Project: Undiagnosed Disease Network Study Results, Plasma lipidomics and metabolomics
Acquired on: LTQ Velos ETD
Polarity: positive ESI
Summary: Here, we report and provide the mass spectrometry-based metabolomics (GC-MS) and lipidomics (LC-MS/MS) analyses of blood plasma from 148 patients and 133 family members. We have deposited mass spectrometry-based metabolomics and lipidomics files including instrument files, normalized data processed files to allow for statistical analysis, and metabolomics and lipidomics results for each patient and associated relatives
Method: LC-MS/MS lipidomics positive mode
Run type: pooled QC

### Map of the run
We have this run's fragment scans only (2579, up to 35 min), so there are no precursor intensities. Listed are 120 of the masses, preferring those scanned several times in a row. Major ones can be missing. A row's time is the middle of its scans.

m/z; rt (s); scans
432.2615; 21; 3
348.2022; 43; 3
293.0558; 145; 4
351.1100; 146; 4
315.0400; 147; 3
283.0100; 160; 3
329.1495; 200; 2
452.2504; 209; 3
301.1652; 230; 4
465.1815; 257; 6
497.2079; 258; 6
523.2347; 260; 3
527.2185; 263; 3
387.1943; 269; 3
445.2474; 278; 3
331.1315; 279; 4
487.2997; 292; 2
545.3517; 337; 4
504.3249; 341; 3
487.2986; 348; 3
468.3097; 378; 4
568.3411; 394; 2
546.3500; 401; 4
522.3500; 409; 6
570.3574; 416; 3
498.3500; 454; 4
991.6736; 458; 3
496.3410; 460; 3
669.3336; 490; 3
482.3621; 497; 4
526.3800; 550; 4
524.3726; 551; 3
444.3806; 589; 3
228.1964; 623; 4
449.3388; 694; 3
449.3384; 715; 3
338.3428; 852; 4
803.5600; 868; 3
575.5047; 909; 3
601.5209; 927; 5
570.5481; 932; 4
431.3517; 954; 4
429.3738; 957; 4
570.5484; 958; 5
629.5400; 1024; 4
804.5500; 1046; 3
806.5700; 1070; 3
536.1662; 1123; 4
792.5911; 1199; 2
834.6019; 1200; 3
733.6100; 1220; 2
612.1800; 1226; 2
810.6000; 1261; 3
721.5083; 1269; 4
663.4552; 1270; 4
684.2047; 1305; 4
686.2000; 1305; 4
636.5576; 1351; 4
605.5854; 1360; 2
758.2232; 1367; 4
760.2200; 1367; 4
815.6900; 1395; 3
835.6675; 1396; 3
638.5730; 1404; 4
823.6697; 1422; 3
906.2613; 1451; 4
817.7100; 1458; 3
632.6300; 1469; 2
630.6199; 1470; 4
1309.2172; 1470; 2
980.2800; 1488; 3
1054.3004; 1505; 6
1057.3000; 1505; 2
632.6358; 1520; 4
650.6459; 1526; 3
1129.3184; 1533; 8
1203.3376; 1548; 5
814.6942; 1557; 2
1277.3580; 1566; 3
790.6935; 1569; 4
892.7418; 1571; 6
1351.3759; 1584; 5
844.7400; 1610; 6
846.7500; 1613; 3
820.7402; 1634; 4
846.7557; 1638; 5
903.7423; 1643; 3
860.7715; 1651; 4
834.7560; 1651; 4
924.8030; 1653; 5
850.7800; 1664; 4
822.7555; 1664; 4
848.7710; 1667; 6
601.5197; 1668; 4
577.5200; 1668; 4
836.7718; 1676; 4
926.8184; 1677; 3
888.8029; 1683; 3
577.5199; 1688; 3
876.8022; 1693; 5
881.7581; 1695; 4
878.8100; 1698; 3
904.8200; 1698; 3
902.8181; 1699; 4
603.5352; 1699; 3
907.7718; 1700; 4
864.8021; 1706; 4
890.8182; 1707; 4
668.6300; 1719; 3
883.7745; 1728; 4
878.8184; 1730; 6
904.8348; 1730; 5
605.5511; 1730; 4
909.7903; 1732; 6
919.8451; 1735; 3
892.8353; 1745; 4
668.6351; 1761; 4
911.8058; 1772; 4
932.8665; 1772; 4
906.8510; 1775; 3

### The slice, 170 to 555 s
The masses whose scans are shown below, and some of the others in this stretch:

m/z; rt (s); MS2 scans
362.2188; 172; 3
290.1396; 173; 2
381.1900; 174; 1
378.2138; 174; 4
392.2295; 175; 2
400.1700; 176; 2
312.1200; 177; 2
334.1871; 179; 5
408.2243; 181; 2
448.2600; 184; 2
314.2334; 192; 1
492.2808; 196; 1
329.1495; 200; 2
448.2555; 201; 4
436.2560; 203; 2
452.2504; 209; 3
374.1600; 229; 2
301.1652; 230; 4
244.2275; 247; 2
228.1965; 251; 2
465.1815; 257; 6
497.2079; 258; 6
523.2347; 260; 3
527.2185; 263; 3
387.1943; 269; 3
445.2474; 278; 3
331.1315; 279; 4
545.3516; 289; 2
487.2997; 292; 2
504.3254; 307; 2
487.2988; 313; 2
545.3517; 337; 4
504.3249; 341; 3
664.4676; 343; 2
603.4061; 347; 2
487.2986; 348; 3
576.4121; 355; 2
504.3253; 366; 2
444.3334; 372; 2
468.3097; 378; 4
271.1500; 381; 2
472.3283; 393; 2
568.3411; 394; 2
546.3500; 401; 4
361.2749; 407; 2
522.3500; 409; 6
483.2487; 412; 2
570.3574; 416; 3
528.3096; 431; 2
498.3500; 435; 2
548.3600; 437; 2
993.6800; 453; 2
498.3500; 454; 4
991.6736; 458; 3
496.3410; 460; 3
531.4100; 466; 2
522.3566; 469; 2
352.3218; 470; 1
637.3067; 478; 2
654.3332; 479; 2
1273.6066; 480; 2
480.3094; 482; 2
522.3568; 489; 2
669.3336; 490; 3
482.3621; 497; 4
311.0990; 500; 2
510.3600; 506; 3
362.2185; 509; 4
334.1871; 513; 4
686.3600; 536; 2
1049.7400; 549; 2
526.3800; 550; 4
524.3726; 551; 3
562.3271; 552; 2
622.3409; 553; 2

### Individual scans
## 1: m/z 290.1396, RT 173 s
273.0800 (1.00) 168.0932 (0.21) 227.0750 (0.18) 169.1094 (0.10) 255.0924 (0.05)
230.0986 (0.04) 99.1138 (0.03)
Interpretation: The ion is C16H20NO4+. A better scan would help confirm this. Much of the strong signal is not assigned to this ion.

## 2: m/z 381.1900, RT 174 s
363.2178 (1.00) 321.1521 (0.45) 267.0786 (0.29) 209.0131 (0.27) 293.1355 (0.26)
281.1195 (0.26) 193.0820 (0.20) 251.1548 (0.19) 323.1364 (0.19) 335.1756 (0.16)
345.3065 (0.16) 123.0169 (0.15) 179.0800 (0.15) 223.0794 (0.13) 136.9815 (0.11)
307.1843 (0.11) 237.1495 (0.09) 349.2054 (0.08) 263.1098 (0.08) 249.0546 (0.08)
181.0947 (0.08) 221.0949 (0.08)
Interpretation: Tentative composition C18H30NaO7+. A better scan would help confirm this. Much of the strong signal is not assigned to this ion.

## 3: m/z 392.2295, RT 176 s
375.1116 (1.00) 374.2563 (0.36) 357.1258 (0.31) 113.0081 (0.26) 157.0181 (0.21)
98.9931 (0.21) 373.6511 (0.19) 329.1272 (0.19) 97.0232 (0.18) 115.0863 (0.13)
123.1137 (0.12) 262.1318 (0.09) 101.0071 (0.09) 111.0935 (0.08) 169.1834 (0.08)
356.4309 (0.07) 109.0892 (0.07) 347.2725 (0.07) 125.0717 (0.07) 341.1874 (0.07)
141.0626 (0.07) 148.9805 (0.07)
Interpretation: By mass alone: 125.0717 C6H9N2O+, 115.0863 C5H11N2O+.

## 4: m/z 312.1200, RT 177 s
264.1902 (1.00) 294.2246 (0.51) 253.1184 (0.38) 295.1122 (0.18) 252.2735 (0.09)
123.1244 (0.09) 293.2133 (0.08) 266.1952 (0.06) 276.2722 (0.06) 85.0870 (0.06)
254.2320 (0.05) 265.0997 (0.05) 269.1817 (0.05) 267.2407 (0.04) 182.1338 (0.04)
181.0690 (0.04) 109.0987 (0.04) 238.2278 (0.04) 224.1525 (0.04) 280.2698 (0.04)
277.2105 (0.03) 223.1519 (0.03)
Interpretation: Tentative composition C16H19NNaO4+. Another ion of the same compound would help confirm this.

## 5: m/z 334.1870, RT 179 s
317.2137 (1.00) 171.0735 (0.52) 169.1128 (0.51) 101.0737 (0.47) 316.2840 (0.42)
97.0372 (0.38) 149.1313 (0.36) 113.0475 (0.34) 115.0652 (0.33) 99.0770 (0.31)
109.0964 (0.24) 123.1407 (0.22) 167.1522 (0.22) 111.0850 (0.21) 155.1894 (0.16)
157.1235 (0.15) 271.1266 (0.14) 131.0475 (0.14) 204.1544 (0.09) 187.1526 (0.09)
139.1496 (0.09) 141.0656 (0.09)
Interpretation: The ion is C15H28NO7+. A better scan would help confirm this. Much of the strong signal is not assigned to this ion.

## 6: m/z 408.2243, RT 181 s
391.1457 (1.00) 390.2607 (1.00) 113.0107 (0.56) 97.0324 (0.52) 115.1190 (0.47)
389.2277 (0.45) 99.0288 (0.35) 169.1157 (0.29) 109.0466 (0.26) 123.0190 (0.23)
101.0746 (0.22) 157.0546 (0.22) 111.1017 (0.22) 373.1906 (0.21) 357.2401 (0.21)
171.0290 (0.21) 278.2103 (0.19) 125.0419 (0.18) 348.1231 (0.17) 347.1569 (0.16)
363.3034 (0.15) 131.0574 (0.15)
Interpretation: By mass alone: 123.0190 C5H3N2O2+.

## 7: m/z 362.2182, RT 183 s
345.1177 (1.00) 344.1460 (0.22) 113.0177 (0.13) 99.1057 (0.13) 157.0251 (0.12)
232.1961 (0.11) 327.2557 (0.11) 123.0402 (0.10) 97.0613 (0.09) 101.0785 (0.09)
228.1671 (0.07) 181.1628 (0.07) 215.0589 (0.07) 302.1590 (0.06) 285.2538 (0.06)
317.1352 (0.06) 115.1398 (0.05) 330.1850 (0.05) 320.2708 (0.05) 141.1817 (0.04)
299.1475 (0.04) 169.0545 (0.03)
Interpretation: The ion is C17H32NO7+. A better scan would help confirm this. Much of the strong signal is not assigned to this ion.

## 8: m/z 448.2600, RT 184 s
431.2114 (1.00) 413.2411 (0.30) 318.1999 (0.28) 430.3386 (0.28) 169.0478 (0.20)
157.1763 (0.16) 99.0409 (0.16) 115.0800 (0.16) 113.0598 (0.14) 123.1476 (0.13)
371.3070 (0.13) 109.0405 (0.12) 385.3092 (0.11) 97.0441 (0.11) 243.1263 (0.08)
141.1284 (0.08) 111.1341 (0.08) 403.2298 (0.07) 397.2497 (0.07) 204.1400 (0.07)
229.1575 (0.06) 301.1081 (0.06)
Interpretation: By mass alone: 141.1284 C9H17O+, 109.0405 C5H5N2O+.

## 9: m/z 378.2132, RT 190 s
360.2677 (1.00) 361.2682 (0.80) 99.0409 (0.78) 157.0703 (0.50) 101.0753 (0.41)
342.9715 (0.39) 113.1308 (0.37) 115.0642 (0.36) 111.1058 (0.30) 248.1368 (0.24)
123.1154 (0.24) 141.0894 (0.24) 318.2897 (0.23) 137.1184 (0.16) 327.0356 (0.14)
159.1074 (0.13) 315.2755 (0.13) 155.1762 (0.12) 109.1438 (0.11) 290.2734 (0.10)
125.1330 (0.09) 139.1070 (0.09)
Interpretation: Tentative composition C17H32NO8+. A better scan would help confirm this. Much of the strong signal is not assigned to this ion.

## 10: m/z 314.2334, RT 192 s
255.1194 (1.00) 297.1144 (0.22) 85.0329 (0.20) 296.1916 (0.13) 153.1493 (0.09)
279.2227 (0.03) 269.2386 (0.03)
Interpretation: The ion is C17H32NO4+. A better scan would help confirm this. Much of the strong signal is not assigned to this ion.

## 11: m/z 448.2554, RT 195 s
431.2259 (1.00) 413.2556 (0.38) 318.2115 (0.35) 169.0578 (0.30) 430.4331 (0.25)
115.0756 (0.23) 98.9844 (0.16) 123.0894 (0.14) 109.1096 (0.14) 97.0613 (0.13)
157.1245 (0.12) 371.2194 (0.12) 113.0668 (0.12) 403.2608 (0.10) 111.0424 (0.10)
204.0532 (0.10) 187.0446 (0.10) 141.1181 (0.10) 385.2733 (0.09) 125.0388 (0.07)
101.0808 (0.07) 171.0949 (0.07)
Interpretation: Tentative composition C21H38NO9+. A better scan would help confirm this.

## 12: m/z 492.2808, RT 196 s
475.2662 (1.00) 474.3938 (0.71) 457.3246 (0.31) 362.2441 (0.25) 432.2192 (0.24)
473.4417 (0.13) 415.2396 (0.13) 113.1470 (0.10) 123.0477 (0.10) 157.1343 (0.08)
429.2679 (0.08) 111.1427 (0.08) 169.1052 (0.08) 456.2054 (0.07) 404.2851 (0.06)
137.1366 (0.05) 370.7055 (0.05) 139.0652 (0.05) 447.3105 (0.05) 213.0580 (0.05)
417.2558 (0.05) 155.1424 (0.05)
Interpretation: The ion is C23H42NO10+. A better scan would help confirm this. Much of the strong signal is not assigned to this ion.

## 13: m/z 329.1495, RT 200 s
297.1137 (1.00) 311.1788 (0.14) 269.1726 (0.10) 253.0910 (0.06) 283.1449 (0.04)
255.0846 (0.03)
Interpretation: The ion is C18H21N2O4+. A better scan would help confirm this.

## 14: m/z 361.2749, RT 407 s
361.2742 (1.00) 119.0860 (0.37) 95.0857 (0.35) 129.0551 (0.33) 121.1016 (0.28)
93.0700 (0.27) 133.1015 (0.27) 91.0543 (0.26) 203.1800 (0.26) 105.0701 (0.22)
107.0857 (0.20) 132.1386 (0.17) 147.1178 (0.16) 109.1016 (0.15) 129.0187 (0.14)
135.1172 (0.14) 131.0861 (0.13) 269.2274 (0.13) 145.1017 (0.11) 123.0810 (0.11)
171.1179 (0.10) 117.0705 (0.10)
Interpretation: The ion is C23H37O3+. (p = 1.00).
Peaks:
361.2742 = C23H37O3+ (precursor)
269.2274 = C20H29+ loss of C3H8O3
203.1800 = C15H23+ loss of C8H14O3
171.1179 = C13H15+ loss of C10H22O3
147.1178 = C11H15+
145.1017 = C11H13+
135.1172 = C10H15+
133.1015 = C10H13+
131.0861 = C10H11+
129.0551 = C6H9O3+
123.0810 = C8H11O+
121.1016 = C9H13+
119.0860 = C9H11+
117.0705 = C9H9+
109.1016 = C8H13+
107.0857 = C8H11+
105.0701 = C8H9+
95.0857 = C7H11+
93.0700 = C7H9+
91.0543 = C7H7+

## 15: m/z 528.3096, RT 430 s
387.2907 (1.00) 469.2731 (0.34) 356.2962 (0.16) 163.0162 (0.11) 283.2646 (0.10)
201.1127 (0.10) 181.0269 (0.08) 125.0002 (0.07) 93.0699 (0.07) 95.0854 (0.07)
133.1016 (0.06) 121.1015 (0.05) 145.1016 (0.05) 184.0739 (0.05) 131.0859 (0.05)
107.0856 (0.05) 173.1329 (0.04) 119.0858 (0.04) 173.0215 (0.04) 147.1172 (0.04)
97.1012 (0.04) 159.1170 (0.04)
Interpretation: The ion is C27H47NO7P+. (p = 1.00). Likely class: Glycerophospholipids.
Peaks:
469.2731 = C25H42O6P+ loss of C2H5NO
387.2907 = C25H39O3+ loss of C2H8NO4P
356.2962 = C24H38NO+ loss of C3H9O6P
283.2646 = C18H35O2+
201.1127 = C10H17O4+
184.0739 = C5H15NO4P+
181.0269 = C5H10O5P+
173.1329 = C13H17+
173.0215 = C3H10O6P+
163.0162 = C5H8O4P+
147.1172 = C11H15+
145.1016 = C11H13+
133.1016 = C10H13+
131.0859 = C10H11+
125.0002 = C2H6O4P+
121.1015 = C9H13+
119.0858 = C9H11+
107.0856 = C8H11+
97.1012 = C7H13+
95.0854 = C7H11+
93.0699 = C7H9+

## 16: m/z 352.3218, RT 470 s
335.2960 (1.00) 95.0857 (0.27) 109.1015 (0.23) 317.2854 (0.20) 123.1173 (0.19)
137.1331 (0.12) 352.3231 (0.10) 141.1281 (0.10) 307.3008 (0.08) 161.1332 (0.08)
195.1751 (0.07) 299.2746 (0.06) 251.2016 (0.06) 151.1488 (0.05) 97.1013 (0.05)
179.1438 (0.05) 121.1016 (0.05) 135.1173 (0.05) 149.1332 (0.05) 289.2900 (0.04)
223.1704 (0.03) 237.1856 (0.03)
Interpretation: The ion is C22H42NO2+. (p = 0.99).
Peaks:
352.3231 = C22H42NO2+ (precursor)
335.2960 = C22H39O2+ loss of NH3
317.2854 = C22H37O+ loss of H2O + NH3
307.3008 = C21H39O+ loss of CH3NO
299.2746 = C22H35+ loss of 2 H2O + NH3
289.2900 = C21H37+ loss of CH5NO2
251.2016 = C16H27O2+ loss of C6H15N
195.1751 = C13H23O+ loss of C9H19NO
179.1438 = C12H19O+ loss of C10H23NO
161.1332 = C12H17+
151.1488 = C11H19+
149.1332 = C11H17+
141.1281 = C9H17O+
137.1331 = C10H17+
135.1173 = C10H15+
123.1173 = C9H15+
121.1016 = C9H13+
109.1015 = C8H13+
97.1013 = C7H13+
95.0857 = C7H11+

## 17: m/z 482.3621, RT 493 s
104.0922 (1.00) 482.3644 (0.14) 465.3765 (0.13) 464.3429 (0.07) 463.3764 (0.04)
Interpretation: The ion is C24H53NO6P+. A better scan would help confirm this.

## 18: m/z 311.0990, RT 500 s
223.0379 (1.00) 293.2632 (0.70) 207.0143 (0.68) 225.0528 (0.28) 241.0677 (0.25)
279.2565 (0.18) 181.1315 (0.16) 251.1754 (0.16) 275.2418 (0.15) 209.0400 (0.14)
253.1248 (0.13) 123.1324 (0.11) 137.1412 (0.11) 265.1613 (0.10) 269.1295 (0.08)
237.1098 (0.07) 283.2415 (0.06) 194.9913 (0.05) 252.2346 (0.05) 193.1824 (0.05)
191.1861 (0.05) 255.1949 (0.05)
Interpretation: Reads as siloxane background ion. A better scan would help confirm this. (p = 0.93)

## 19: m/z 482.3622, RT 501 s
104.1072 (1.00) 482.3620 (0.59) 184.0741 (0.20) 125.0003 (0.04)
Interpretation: Probably LPC O-16:0, C24H52NO6P, as [M+H]+. (p = 0.84).
Peaks:
482.3620 = C24H53NO6P+ (precursor)
184.0741 = C5H15NO4P+
104.1072 = C5H14NO+

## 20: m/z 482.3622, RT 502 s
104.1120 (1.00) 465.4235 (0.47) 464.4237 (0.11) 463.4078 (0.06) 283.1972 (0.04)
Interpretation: The ion is C24H53NO6P+. A better scan would help confirm this. Much of the strong signal is not assigned to this ion.

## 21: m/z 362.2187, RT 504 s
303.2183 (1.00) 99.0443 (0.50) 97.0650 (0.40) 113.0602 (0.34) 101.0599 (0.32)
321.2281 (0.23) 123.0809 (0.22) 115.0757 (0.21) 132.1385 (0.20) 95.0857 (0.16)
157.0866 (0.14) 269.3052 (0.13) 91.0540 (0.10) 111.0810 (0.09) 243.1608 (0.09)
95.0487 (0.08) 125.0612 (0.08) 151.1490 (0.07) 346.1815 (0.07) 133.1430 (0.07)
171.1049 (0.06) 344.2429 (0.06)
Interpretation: The ion is C17H32NO7+. A better scan would help confirm this. (p = 0.94).
Peaks:
303.2183 = C16H31O5+ loss of CHNO2
243.1608 = C13H23O4+ loss of C4H9NO3
157.0866 = C8H13O3+
151.1490 = C11H19+
123.0809 = C8H11O+
115.0757 = C6H11O2+
113.0602 = C6H9O2+
111.0810 = C7H11O+
101.0599 = C5H9O2+
99.0443 = C5H7O2+
97.0650 = C6H9O+
95.0857 = C7H11+
95.0487 = C6H7O+
91.0540 = C7H7+

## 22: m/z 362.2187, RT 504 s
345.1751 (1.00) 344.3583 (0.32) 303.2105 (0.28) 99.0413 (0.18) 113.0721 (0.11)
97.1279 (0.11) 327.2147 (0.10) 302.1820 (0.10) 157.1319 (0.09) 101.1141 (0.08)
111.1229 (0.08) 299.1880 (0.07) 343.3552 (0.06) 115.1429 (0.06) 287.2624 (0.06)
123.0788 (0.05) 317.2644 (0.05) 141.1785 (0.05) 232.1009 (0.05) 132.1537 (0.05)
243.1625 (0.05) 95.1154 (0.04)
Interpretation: Tentative composition C17H32NO7+. A better scan would help confirm this.

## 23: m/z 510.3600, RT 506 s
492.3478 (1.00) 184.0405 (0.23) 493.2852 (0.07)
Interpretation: Ranked ion formulas (unconfirmed): C32H48NO4+ 0.89. The first would be C32H47NO4 as [M+H]+. If C32H48NO4+: assigned ions: 492.3478 C32H46NO3+, 184.0405 C11H6NO2+.

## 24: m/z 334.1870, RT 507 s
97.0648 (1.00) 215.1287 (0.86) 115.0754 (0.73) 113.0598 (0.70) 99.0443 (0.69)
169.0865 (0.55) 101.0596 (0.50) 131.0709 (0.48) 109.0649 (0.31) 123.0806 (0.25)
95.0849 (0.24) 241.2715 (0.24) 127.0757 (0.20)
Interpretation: Tentative composition C15H28NO7+. This spectrum alone may not be enough to confirm it. (p = 0.81).
Peaks:
215.1287 = C11H19O4+ loss of C4H9NO3
169.0865 = C9H13O3+ loss of C6H15NO4
131.0709 = C6H11O3+
127.0757 = C7H11O2+
123.0806 = C8H11O+
115.0754 = C6H11O2+
113.0598 = C6H9O2+
109.0649 = C7H9O+
101.0596 = C5H9O2+
99.0443 = C5H7O2+
97.0648 = C6H9O+
95.0849 = C7H11+

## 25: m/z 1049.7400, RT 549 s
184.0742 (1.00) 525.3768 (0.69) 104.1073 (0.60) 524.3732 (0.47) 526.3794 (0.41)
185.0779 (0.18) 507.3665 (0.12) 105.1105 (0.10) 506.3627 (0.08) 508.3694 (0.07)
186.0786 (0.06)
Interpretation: Tentative composition C52H109N2O14P2+. What was isolated is the M+2 isotope of that ion. (p = 0.51)

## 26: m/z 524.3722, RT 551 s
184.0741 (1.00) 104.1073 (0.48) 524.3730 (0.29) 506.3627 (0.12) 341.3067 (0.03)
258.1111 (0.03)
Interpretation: Level 3: LPC 18:0 | C26H54NO7P | [M+H]+.
Peaks:
524.3730 = C26H55NO7P+ (precursor)
506.3627 = C26H53NO6P+ loss of H2O
184.0741 = C5H15NO4P+
104.1073 = C5H14NO+

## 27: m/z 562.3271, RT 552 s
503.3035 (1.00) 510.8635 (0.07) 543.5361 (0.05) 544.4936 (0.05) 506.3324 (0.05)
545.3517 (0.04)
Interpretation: Comes out with scan 26, and together they fit one molecule, C26H54NO7P, as [M+H]+ there and [M+K]+ here. That would make the ion C26H54KNO7P+.

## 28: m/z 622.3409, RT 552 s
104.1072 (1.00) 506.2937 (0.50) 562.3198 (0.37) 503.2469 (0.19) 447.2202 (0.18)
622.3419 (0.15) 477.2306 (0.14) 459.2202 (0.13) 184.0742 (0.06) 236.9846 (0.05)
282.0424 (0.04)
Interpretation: Neutral losses: C2H4O2 to 562.3198. By mass alone: 104.1072 C5H14NO+. Possible markers: 104.1072 (choline).

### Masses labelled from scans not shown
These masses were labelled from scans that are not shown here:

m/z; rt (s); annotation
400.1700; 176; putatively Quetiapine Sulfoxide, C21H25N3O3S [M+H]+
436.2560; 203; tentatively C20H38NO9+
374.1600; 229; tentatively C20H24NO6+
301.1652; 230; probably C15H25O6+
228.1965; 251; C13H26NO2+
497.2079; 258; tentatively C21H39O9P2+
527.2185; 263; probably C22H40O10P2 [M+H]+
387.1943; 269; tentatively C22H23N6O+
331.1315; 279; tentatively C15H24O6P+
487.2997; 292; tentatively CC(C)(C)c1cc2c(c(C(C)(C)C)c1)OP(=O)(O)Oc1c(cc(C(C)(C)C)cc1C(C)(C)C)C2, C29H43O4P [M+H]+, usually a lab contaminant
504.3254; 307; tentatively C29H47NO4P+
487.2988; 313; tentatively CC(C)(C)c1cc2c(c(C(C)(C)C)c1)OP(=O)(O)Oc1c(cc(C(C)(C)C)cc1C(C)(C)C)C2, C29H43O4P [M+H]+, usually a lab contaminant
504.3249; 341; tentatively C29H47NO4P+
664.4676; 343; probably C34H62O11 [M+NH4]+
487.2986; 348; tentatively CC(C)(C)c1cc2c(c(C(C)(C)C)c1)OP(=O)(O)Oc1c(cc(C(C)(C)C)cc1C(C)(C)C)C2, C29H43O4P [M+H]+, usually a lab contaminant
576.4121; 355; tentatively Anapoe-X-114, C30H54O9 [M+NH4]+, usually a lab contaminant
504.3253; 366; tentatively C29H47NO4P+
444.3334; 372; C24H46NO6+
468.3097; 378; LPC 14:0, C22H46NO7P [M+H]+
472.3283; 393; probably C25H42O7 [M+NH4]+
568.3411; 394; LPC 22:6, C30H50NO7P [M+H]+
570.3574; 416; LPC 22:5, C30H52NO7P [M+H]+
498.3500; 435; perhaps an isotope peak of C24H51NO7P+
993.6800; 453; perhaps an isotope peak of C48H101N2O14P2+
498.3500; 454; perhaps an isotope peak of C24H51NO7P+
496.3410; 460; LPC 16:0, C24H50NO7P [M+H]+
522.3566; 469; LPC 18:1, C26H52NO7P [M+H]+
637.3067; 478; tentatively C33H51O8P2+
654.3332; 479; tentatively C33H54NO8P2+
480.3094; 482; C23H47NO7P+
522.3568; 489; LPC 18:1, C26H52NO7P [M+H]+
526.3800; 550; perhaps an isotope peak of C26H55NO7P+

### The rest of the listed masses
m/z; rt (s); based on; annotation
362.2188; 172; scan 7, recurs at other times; probably C17H32NO7+ (the spectrum may be mixed) (perhaps background, or a peak's tail)
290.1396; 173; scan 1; probably C16H20NO4+ (the spectrum may be mixed)
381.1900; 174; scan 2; tentatively C18H30NaO7+ (the spectrum may be mixed)
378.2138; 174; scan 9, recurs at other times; tentatively C17H32NO8+ (the spectrum may be mixed) (perhaps background, or a peak's tail)
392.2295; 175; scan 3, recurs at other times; unlabelled (perhaps background, or a peak's tail)
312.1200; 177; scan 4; tentatively C16H19NNaO4+
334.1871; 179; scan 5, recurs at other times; probably C15H28NO7+ (the spectrum may be mixed) (perhaps background, or a peak's tail)
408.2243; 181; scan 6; unlabelled
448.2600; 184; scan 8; unlabelled
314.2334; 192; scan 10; probably C17H32NO4+ (the spectrum may be mixed)
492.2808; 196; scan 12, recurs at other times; probably C23H42NO10+ (the spectrum may be mixed) (perhaps background, or a peak's tail)
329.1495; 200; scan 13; probably C18H21N2O4+
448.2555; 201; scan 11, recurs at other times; tentatively C21H38NO9+ (perhaps background, or a peak's tail)
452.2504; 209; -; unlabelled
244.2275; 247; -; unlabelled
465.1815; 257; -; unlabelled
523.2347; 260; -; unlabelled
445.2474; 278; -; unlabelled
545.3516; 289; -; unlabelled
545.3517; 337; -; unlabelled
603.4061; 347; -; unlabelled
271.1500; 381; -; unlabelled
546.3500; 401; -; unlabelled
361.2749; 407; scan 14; C23H37O3+
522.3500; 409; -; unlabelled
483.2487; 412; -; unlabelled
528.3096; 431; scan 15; C27H47NO7P+
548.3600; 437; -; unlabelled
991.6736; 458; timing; probably [2M+H]+ of the molecule that gives 496.3410 (LPC 16:0)
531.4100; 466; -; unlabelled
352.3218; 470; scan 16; C22H42NO2+
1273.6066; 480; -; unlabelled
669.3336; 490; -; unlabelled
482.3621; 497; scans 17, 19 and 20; likely LPC O-16:0, C24H52NO6P [M+H]+
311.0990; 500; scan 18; probably a siloxane background ion
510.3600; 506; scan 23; unlabelled
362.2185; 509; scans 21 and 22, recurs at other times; probably C17H32NO7+ (perhaps background, or a peak's tail)
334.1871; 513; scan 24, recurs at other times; tentatively C15H28NO7+ (perhaps background, or a peak's tail)
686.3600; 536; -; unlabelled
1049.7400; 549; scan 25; perhaps an isotope peak of C52H109N2O14P2+
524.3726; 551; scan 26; LPC 18:0, C26H54NO7P [M+H]+
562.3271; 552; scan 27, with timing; probably [M+K]+ of the molecule that gives 524.3726 (LPC 18:0)
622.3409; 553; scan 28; unlabelled

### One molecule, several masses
- At 460 s, 2 masses probably come from one molecule, LPC 16:0 (C24H50NO7P): 496.3410 [M+H]+ and 991.6736 [2M+H]+.
- At 551 s, 2 masses probably come from one molecule, LPC 18:0 (C26H54NO7P): 524.3726 [M+H]+ and 562.3271 [M+K]+.